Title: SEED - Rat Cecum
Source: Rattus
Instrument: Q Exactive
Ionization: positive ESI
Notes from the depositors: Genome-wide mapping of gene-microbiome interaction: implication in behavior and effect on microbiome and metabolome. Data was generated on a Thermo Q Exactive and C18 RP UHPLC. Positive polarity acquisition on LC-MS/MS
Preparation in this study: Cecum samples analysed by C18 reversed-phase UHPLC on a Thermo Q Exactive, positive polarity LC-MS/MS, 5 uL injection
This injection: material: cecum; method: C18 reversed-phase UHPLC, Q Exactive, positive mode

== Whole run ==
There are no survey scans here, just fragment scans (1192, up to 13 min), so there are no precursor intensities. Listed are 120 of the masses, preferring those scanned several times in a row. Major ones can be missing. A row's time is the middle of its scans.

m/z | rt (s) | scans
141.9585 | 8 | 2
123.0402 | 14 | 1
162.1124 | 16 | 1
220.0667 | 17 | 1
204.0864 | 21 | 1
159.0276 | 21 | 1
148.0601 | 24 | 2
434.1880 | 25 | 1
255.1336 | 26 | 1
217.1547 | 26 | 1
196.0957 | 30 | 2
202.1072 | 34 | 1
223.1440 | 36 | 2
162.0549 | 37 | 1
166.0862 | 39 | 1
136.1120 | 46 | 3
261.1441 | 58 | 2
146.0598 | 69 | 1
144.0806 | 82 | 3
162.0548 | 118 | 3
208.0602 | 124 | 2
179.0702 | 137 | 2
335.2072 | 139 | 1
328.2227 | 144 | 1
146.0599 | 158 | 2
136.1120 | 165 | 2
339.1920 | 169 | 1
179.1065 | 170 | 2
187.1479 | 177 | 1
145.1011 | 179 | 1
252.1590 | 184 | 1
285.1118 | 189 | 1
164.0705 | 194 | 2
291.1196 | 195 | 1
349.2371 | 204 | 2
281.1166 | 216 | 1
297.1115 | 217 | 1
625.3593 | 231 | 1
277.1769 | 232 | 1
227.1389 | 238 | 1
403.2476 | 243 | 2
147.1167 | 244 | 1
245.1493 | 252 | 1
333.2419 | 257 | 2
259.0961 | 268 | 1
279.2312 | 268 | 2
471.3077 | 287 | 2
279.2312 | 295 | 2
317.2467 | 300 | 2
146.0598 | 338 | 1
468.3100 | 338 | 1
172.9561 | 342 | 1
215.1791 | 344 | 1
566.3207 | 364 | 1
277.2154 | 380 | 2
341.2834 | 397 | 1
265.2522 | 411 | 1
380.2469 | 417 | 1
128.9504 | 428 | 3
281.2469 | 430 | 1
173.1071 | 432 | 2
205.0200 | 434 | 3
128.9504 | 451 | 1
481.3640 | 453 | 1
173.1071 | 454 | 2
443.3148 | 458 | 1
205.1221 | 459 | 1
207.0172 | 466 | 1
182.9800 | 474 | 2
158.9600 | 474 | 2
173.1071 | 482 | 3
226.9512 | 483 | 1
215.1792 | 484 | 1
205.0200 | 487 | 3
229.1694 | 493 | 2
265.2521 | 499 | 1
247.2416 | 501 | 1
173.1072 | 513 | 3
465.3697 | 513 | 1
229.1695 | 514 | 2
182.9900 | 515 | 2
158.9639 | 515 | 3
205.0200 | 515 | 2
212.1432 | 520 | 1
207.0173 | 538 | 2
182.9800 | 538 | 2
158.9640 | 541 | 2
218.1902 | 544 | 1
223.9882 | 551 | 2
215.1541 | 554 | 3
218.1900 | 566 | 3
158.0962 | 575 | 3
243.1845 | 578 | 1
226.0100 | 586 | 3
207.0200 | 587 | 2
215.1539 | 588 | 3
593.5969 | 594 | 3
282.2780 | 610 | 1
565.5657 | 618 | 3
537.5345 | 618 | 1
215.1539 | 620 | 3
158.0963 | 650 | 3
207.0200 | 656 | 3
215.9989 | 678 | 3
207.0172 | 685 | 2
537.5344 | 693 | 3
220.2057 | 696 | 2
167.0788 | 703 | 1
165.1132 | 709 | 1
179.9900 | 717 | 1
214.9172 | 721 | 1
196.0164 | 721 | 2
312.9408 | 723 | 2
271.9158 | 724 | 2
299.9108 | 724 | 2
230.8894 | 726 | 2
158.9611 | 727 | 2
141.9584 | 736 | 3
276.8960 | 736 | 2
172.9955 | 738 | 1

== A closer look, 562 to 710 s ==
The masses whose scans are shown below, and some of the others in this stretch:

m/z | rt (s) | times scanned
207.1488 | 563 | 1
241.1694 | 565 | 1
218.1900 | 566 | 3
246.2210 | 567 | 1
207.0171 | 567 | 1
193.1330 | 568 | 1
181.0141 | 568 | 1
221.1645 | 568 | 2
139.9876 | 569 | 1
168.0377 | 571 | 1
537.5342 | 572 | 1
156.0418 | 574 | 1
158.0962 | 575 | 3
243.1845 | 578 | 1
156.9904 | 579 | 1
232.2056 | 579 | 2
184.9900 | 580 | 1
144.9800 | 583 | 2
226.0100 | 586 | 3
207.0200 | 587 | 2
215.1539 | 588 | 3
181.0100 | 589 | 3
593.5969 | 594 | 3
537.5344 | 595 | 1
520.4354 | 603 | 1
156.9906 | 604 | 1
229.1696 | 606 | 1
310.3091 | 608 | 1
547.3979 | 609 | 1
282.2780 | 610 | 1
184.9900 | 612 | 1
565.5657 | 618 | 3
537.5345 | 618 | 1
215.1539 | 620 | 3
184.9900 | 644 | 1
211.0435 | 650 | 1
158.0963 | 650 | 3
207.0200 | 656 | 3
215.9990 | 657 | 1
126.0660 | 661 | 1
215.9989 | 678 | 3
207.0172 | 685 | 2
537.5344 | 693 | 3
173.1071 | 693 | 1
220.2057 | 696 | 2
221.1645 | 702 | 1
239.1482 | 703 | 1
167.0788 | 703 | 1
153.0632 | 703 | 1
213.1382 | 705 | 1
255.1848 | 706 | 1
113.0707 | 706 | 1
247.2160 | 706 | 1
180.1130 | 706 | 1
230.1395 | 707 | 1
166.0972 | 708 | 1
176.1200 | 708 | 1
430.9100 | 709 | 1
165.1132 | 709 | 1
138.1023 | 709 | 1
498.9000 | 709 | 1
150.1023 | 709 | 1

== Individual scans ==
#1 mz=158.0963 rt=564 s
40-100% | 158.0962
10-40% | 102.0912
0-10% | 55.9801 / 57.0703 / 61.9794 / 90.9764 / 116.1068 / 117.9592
Reads as inorganic or metal-containing ion. This scan alone may not settle the call. Confidence 0.78.

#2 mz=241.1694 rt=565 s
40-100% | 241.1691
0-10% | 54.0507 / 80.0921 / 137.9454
Ion formula probably C16H21N2+.

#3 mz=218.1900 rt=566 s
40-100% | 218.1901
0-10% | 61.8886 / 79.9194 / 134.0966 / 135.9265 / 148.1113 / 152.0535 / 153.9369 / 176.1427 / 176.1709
Neutral losses: C3H6 to 176.1427. Fragments: 176.1427 C12H18N+, 148.1113 C10H14N+. Ion formula probably C15H24N+.

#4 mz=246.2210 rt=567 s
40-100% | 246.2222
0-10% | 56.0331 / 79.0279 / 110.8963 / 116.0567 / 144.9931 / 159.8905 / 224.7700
Ion formula probably C17H28N+. This scan alone may not settle the call.

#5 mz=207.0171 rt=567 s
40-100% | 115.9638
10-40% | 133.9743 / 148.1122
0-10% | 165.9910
Reads as inorganic or metal-containing ion. Confidence 0.80.

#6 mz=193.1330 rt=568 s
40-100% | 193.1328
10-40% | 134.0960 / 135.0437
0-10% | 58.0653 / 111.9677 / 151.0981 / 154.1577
Ion formula probably C11H17N2O+. This scan alone may not settle the call.

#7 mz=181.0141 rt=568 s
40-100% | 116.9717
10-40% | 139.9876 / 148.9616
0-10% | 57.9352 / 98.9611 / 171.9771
Reads as inorganic or metal-containing ion. Confidence 0.80.

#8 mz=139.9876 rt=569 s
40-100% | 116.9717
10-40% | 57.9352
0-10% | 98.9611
Reads as inorganic or metal-containing ion. This scan alone may not settle the call. Confidence 0.78.

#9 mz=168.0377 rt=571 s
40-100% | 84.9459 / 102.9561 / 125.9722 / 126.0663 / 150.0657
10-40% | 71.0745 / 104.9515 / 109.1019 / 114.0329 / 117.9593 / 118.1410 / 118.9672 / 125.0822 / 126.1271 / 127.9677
Reads as inorganic or metal-containing ion. This scan alone may not settle the call. Confidence 0.78.

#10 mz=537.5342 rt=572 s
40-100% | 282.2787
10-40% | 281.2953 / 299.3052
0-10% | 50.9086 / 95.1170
[M+H]+ of C34H68N2O2; probably N-[2-(hexadecanoylamino)ethyl]hexadecanamide, CCCCCCCCCCCCCCCC(=O)NCCNC(=O)CCCCCCCCCCCCCCC or a near isomer. Confidence 0.74.

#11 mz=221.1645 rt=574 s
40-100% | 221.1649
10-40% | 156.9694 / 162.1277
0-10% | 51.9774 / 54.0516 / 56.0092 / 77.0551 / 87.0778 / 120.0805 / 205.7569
The ion is C13H21N2O+. This scan alone may not settle the call.

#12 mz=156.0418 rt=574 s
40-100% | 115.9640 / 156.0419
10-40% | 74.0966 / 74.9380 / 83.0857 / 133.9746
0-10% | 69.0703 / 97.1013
Reads as inorganic or metal-containing ion. This scan alone may not settle the call. Confidence 0.78.

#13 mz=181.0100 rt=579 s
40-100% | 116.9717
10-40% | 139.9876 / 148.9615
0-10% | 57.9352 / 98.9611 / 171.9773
Reads as inorganic or metal-containing ion. Confidence 0.80.

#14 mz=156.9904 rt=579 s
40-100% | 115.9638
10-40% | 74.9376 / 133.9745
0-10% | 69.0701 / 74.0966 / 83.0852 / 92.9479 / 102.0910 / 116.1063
Reads as inorganic or metal-containing ion. Confidence 0.80.

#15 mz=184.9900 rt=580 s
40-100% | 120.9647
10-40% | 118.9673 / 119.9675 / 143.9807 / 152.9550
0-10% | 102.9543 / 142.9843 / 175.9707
Reads as inorganic or metal-containing ion. Confidence 0.80.

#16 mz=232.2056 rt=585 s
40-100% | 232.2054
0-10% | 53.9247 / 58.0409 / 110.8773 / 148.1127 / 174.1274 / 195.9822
The ion is C16H26N+.

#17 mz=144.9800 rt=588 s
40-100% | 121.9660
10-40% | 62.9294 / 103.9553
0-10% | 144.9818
Reads as inorganic or metal-containing ion. This scan alone may not settle the call. Confidence 0.75.

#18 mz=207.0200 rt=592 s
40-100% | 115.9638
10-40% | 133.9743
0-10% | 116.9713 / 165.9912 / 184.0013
Reads as inorganic or metal-containing ion. This scan alone may not settle the call. Confidence 0.78.

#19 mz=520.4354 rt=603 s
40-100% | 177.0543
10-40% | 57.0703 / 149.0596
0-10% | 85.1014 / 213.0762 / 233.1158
C32H58NO4+; most likely C32H54O4 as [M+NH4]+. No structure assigned. Confidence 0.99.

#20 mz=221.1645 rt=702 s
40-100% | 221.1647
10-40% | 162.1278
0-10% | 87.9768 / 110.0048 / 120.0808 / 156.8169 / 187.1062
Peaks explained: 162.1278 C11H16N+, 120.0808 C8H10N+. The ion is C13H21N2O+. Confidence 0.96.

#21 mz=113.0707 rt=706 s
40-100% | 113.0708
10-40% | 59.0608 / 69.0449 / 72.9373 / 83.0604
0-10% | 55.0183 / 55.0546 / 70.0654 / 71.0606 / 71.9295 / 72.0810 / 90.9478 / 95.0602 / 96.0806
C5H9N2O+; most likely C5H8N2O as [M+H]+. No structure assigned. Confidence 0.90.
Candidates for C5H8N2O [M+H]+, with the chance of each: 18% OCCn1ccnc1; 82% other

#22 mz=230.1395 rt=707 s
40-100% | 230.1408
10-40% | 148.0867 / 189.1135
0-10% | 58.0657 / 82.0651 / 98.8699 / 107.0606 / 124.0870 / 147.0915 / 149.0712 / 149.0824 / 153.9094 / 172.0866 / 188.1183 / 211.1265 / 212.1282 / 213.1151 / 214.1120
The ion is C12H16N5+. Confidence 1.00. Likely class: Diazines.

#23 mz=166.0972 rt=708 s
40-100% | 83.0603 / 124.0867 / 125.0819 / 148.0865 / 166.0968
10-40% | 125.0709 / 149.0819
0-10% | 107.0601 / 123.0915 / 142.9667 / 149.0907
Fragments: 124.0867 C6H10N3+, 83.0603 C4H7N2+. C8H12N3O+; most likely C8H11N3O as [M+H]+. No structure assigned. Confidence 0.98.

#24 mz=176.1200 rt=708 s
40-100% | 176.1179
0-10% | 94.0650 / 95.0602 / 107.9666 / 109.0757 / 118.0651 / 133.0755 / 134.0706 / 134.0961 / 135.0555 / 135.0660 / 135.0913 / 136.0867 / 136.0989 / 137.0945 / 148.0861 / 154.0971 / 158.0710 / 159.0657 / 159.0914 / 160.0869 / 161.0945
The ion is C10H14N3+. Confidence 0.92.

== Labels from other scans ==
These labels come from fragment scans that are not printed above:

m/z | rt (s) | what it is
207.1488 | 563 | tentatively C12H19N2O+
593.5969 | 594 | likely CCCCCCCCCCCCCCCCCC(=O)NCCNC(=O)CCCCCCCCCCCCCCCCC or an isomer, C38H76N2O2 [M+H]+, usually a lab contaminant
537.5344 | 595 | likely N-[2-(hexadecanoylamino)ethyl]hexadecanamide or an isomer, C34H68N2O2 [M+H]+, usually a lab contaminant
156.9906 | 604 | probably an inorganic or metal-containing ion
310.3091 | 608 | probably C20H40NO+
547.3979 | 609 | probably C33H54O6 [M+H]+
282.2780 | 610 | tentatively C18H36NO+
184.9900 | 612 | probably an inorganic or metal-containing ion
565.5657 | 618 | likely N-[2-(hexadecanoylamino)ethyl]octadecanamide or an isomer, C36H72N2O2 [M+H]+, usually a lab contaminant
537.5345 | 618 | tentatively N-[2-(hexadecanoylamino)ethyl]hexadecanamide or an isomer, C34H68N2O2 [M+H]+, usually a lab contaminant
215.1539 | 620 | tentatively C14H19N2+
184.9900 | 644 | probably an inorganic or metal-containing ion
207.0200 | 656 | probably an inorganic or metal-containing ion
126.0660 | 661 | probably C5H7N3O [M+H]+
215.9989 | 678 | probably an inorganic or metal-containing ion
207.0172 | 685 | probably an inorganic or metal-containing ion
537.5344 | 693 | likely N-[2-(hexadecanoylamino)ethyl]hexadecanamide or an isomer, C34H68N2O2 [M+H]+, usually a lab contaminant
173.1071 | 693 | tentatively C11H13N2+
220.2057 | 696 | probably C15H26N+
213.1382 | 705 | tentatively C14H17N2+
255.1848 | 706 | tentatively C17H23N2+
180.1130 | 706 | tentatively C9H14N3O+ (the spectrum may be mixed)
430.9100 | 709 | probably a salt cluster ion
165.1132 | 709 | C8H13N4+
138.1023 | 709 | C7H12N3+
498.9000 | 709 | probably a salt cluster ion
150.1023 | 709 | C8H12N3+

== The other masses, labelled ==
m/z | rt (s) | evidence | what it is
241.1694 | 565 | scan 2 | tentatively C16H21N2+
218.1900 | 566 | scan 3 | tentatively C15H24N+
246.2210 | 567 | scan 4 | tentatively C17H28N+
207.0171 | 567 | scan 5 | probably an inorganic or metal-containing ion
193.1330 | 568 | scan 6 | tentatively C11H17N2O+
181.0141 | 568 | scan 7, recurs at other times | probably an inorganic or metal-containing ion (perhaps background, or a peak's tail)
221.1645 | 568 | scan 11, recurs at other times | probably C13H21N2O+ (perhaps background, or a peak's tail)
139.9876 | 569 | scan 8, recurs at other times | probably an inorganic or metal-containing ion (perhaps background, or a peak's tail)
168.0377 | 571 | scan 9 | probably an inorganic or metal-containing ion
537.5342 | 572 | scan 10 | likely N-[2-(hexadecanoylamino)ethyl]hexadecanamide or an isomer, C34H68N2O2 [M+H]+, usually a lab contaminant
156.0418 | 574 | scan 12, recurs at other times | probably an inorganic or metal-containing ion (perhaps background, or a peak's tail)
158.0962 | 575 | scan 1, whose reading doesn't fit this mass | no label
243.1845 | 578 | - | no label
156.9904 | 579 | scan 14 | probably an inorganic or metal-containing ion
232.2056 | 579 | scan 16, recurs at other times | probably C16H26N+ (perhaps background, or a peak's tail)
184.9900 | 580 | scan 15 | probably an inorganic or metal-containing ion
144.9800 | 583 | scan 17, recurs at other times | probably an inorganic or metal-containing ion (perhaps background, or a peak's tail)
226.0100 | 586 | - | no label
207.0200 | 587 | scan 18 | probably an inorganic or metal-containing ion
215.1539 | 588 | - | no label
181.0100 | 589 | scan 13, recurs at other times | probably an inorganic or metal-containing ion (perhaps background, or a peak's tail)
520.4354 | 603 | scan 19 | probably C32H54O4 [M+NH4]+
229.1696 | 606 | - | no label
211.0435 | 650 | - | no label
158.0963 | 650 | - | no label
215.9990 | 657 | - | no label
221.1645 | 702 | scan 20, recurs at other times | C13H21N2O+ (perhaps background, or a peak's tail)
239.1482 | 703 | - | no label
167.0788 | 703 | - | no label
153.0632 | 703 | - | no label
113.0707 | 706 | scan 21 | probably C5H8N2O [M+H]+
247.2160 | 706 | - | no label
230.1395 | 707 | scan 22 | C12H16N5+
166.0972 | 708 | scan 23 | probably C8H11N3O [M+H]+
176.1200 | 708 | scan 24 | C10H14N3+